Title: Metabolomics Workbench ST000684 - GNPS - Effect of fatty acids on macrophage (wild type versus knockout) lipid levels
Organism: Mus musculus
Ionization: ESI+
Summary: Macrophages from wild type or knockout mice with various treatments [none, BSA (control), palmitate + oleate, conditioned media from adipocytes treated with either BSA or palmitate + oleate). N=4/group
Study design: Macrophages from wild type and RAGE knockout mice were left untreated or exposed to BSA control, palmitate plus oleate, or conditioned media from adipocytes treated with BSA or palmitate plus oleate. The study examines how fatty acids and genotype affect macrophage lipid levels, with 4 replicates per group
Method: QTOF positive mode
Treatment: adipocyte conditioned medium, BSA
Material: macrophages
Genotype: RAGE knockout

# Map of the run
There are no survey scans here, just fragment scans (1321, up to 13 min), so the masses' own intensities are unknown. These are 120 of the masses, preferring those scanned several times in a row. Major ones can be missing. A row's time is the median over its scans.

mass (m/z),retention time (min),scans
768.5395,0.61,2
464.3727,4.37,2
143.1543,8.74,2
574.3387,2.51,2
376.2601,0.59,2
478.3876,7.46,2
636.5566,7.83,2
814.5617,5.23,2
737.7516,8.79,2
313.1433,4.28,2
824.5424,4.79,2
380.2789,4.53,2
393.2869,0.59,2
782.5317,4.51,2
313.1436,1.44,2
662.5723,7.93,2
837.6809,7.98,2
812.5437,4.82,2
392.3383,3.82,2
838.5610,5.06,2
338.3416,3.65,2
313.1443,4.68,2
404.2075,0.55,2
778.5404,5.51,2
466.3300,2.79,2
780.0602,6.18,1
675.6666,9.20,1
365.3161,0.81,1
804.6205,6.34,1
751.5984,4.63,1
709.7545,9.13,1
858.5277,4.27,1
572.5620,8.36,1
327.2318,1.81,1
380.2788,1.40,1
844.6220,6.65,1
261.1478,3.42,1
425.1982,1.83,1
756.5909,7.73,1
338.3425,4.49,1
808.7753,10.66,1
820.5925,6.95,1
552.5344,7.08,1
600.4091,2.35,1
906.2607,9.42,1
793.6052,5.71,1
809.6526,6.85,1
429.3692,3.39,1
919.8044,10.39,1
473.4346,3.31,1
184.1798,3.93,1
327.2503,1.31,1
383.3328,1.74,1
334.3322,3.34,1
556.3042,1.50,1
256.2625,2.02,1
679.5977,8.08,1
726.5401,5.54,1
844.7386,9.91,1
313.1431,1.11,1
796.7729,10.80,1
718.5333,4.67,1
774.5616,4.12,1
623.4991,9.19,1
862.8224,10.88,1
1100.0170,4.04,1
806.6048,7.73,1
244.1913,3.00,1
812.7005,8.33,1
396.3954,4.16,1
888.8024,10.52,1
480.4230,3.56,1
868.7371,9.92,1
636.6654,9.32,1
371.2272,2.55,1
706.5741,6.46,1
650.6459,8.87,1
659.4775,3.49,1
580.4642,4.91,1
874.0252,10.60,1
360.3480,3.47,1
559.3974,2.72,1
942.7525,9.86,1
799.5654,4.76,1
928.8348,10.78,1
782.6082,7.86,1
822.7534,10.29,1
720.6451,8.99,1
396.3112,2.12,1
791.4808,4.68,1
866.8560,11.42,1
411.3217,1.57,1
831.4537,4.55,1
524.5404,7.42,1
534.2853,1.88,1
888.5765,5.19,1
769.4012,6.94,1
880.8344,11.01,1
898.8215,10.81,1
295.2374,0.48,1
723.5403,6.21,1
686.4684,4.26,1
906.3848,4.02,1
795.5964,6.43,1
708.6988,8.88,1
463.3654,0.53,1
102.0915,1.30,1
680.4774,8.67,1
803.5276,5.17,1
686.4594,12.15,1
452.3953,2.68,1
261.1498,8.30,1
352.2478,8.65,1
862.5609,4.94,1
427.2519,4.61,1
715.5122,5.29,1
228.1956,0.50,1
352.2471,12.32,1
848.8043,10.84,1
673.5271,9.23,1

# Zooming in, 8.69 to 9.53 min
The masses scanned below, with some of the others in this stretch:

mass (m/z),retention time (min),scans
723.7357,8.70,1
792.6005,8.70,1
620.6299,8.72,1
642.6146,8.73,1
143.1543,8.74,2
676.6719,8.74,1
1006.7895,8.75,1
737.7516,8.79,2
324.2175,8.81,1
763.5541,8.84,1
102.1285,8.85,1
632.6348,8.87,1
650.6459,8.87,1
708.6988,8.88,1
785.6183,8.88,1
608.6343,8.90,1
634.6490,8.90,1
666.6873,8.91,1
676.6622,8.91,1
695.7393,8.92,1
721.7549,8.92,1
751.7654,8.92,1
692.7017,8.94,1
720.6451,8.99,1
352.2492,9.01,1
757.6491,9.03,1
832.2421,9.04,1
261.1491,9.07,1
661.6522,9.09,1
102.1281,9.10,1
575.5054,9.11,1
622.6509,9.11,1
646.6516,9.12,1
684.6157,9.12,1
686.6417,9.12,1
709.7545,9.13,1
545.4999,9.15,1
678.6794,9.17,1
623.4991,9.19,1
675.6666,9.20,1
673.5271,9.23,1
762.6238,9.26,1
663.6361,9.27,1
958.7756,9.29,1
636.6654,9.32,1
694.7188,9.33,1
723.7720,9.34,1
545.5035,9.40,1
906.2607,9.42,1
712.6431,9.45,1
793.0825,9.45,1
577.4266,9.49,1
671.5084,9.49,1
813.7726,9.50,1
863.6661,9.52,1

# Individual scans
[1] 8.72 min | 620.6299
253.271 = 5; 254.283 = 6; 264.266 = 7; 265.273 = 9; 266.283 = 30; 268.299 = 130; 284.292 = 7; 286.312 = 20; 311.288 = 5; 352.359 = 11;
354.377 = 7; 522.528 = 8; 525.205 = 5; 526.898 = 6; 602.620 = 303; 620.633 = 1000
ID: Best ion formula, uncertain: C41H82NO2+. A better scan would help confirm this. Confidence 0.74.
Peak formulas, by exact mass:
- 266.283: C18H36N+
- 268.299: C18H38N+
- 286.312: C18H40NO+
- 602.620: C41H80NO+ (H2O lost)
- 620.633: C41H82NO2+ (precursor)
Ranked candidates for C41H81NO2 [M+H]+:
- CCCCCCCCCCCCCC=CC(O)C(C)NC(=O)CCCCCCCCCCCCCCCCCCCCCC (in silico), p=13%
- other, p=87%

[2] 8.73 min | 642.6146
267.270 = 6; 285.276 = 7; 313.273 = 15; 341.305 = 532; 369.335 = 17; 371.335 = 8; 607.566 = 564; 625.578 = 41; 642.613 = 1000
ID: Best ion formula, uncertain: C41H81NNaO2+. Another ion of the same compound would help confirm this.

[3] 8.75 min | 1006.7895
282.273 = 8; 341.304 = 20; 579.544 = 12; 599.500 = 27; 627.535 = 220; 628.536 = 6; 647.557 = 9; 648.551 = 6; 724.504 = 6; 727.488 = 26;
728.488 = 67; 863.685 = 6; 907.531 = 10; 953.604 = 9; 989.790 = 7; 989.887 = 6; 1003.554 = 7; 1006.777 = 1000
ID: Best ion formula, uncertain: C59H109NO9P+. Confidence 0.64.
Peak formulas, by exact mass:
- 341.304: C21H41O3+
- 599.500: C39H67O4+
- 627.535: C41H71O4+
- 647.557: C41H75O5+
- 727.488: C40H72O9P+
- 728.488: C39H71NO9P+
- 1006.777: C59H109NO9P+ (precursor)
Ranked candidates for C59H108NO9P [M+H]+:
- CCC=CCC=CCC=CCC=CCCCCCCC(=O)OC(COC(=O)CCCCCCCCCCCCCCCCC)COP(=O)(O)OCCNC(=O)CCCCCCCCCCCCCCC, p=7%
- CCC=CCC=CCC=CCC=CCCCCCCC(=O)OCC(COP(=O)(O)OCCNC(=O)CCCCCCCCCCCCCCC)OC(=O)CCCCCCCCCCCCCCCCC, p=6%
- other, p=87%

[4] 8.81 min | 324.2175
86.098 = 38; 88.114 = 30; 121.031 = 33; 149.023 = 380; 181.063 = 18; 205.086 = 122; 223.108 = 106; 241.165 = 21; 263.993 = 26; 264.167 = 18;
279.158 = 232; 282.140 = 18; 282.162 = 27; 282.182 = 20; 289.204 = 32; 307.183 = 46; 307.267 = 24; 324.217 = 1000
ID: Best ion formula, uncertain: C18H30NO4+. A better scan would help confirm this. Confidence 0.89.
Peak formulas, by exact mass:
- 149.023: C8H5O3+
- 279.158: C16H23O4+ (C2H7N lost)
- 324.217: C18H30NO4+ (precursor)

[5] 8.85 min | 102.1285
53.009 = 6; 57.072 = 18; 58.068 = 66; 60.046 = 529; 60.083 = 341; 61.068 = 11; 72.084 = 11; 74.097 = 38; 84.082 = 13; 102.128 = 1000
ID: Best ion formula, uncertain: C6H16N+.

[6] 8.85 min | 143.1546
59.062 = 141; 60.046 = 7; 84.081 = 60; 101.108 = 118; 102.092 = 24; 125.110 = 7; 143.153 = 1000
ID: Ion C8H19N2+, likely [M+H]+ of C8H18N2; structure open. Confidence 0.87. Likely class: Organonitrogen compounds.
Peak formulas, by exact mass:
- 84.081: C5H10N+ (C3H9N lost)
- 101.108: C5H13N2+ (C3H6 lost)
- 143.153: C8H19N2+ (precursor)
Ranked candidates for C8H18N2 [M+H]+:
- N,N'-di(propan-2-yl)ethene-1,2-diamine, CC(C)NC=CNC(C)C, p=6%
- N,N'-di(propan-2-yl)ethanimidamide, CC(=NC(C)C)NC(C)C, p=6%
- other, p=88%

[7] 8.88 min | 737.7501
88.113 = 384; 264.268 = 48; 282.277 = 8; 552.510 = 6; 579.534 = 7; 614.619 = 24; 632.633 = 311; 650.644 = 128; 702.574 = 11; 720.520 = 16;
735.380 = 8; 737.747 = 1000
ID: By mass alone: 88.113 C5H14N+. Candidate ion formulas, none certain: C47H97N2O3+, score 0.43.

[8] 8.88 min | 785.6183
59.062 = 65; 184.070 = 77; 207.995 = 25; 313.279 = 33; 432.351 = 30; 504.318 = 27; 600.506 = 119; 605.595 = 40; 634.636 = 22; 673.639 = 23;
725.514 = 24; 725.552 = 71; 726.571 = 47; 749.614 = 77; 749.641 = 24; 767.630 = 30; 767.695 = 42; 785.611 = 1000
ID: Best ion formula, uncertain: C44H86N2O7P+.

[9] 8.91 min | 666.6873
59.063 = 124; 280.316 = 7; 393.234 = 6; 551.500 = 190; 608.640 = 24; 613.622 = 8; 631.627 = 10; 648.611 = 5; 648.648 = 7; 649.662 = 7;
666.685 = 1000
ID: Reads as inorganic or metal-containing ion. A better scan would help confirm this. Confidence 0.78.

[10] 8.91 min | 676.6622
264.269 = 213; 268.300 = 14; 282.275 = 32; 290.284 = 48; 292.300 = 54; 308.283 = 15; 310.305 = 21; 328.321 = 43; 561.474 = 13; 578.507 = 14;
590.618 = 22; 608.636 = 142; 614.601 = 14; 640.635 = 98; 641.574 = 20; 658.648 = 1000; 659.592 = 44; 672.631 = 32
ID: Tentatively the lipid Cer 44:2;O2 (C44H85NO3, [M+H]+). Confidence 0.56.
Peak formulas, by exact mass:
- 264.269: C18H34N+
- 290.284: C20H36N+
- 292.300: C20H38N+
- 328.321: C20H42NO2+
- 608.636: C40H82NO2+ (C4H4O lost)
- 640.635: C44H82NO+ (2 H2O lost)
- 658.648: C44H84NO2+ (H2O lost)

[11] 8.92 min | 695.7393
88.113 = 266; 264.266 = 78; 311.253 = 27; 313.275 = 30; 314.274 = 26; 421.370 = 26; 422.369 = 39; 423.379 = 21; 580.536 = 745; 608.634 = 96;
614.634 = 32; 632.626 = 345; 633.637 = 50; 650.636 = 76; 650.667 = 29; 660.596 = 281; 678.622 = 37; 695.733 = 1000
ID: Reads as inorganic or metal-containing ion. Confidence 0.80.

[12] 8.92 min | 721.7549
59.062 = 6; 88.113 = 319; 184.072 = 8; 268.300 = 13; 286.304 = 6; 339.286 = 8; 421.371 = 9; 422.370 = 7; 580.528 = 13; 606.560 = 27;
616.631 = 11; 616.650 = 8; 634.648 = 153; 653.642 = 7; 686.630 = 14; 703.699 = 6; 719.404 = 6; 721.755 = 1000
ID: By mass alone: 88.113 C5H14N+. Candidate ion formulas, none certain: C47H97N2O2+, score 0.37.

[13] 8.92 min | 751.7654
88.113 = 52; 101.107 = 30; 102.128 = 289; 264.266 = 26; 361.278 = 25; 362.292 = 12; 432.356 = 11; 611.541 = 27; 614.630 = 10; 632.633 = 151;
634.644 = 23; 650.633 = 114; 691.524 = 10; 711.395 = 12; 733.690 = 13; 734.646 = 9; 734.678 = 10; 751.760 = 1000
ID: By mass alone: 102.128 C6H16N+, 101.107 C5H13N2+, 88.113 C5H14N+. Candidate ion formulas, none certain: C48H99N2O3+, score 0.18.

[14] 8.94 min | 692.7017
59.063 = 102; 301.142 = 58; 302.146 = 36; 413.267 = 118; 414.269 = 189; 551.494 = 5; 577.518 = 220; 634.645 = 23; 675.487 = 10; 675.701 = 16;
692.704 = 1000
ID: Best ion formula, uncertain: C44H90N3O2+. Another ion of the same compound would help confirm this.

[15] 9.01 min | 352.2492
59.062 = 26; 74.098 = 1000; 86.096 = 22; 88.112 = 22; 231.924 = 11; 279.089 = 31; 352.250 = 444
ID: Best ion formula, uncertain: C20H34NO4+. A better scan would help confirm this.

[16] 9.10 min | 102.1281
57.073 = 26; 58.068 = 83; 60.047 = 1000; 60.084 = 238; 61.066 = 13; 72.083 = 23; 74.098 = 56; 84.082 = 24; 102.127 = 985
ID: Best ion formula, uncertain: C6H16N+. Some main peaks are unassigned, so the spectrum may be mixed.

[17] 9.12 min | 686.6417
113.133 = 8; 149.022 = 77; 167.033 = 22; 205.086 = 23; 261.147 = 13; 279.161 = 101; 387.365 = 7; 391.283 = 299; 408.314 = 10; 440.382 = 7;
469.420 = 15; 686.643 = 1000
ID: The ion is C43H85NNaO3+. Another ion of the same compound would help confirm this.

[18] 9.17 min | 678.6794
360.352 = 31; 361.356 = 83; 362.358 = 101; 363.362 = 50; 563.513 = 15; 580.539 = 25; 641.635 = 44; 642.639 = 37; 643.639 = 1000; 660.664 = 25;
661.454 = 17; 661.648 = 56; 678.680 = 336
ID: Best ion formula, uncertain: C44H88NO3+. Confidence 0.65.
Peak formulas, by exact mass:
- 643.639: C44H83O2+ (H2O + NH3 lost)
- 661.648: C44H85O3+ (NH3 lost)
- 678.680: C44H88NO3+ (precursor)

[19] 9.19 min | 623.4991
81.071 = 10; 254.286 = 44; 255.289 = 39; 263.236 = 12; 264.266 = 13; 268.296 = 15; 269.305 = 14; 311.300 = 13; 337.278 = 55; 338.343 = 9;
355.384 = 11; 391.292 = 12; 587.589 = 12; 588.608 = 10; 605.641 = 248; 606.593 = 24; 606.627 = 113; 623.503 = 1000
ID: Reads as inorganic or metal-containing ion. Confidence 0.80.

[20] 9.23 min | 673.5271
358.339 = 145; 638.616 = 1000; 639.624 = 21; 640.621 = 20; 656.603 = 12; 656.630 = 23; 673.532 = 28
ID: Reads as inorganic or metal-containing ion. Confidence 0.80.

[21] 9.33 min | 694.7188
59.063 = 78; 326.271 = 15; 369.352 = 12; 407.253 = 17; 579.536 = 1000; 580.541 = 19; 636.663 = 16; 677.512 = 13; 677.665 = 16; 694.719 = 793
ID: Reads as inorganic or metal-containing ion. Confidence 0.80.

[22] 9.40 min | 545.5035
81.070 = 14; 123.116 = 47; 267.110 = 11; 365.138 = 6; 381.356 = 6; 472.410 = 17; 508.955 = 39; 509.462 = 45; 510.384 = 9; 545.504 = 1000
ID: By mass alone: 123.116 C9H15+, 81.070 C6H9+.

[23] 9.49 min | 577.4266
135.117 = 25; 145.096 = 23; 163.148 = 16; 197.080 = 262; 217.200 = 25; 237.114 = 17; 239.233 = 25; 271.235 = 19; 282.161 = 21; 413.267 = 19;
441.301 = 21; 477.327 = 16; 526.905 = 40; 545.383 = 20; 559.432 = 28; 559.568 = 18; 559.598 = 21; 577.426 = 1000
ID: By mass alone: 163.148 C12H19+, 135.117 C10H15+.

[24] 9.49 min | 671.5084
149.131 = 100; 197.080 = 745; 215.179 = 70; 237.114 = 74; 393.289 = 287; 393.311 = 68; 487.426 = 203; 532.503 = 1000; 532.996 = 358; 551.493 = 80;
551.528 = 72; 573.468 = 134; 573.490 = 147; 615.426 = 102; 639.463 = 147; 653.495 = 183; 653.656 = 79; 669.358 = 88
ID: Neutral losses: H2O to 653.495.

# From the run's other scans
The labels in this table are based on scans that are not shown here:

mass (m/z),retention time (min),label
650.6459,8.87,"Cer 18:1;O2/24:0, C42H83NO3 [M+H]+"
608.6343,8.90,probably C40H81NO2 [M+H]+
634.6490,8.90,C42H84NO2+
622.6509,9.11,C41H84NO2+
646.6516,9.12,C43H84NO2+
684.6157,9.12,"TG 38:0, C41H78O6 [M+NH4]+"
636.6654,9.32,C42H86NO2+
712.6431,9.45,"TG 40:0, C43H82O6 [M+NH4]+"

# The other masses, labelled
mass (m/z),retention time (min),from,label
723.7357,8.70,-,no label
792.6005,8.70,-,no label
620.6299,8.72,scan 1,tentatively C41H82NO2+
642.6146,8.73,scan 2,tentatively C41H81NNaO2+
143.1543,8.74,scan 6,probably C8H18N2 [M+H]+
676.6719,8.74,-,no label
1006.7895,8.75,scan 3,tentatively C59H109NO9P+
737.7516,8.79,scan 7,no label
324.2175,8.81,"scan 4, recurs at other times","tentatively C18H30NO4+ (perhaps background, or a peak's tail)"
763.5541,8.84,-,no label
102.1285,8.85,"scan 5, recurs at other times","tentatively C6H16N+ (perhaps background, or a peak's tail)"
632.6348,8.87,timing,probably [M+H-H2O]+ of the molecule that gives 650.6459 (Cer 18:1;O2/24:0)
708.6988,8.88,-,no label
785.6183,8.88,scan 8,tentatively C44H86N2O7P+
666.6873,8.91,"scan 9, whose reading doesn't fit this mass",no label
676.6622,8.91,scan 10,"tentatively Cer 44:2;O2, C44H85NO3 [M+H]+"
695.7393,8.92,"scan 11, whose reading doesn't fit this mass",no label
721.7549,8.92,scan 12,no label
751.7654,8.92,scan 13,no label
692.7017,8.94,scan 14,tentatively C44H90N3O2+
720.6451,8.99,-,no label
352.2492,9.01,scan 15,tentatively C20H34NO4+
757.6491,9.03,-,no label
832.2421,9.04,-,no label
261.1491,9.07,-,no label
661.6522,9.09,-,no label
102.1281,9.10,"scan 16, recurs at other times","tentatively C6H16N+ (the spectrum may be mixed) (perhaps background, or a peak's tail)"
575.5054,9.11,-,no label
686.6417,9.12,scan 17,probably C43H85NNaO3+
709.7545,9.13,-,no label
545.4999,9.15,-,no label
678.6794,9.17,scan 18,tentatively C44H88NO3+
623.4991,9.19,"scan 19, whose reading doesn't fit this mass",no label
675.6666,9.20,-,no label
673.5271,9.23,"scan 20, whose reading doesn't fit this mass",no label
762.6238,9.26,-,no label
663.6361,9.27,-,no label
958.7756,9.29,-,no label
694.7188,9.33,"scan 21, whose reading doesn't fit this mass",no label
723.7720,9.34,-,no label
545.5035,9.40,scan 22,no label
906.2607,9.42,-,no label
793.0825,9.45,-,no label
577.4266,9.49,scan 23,no label
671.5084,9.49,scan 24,no label
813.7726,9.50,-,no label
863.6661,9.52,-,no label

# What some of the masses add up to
- At 8.87 min, 2 masses probably come from one molecule, Cer 18:1;O2/24:0 (C42H83NO3): 650.6459 [M+H]+ and 632.6348 [M+H-H2O]+.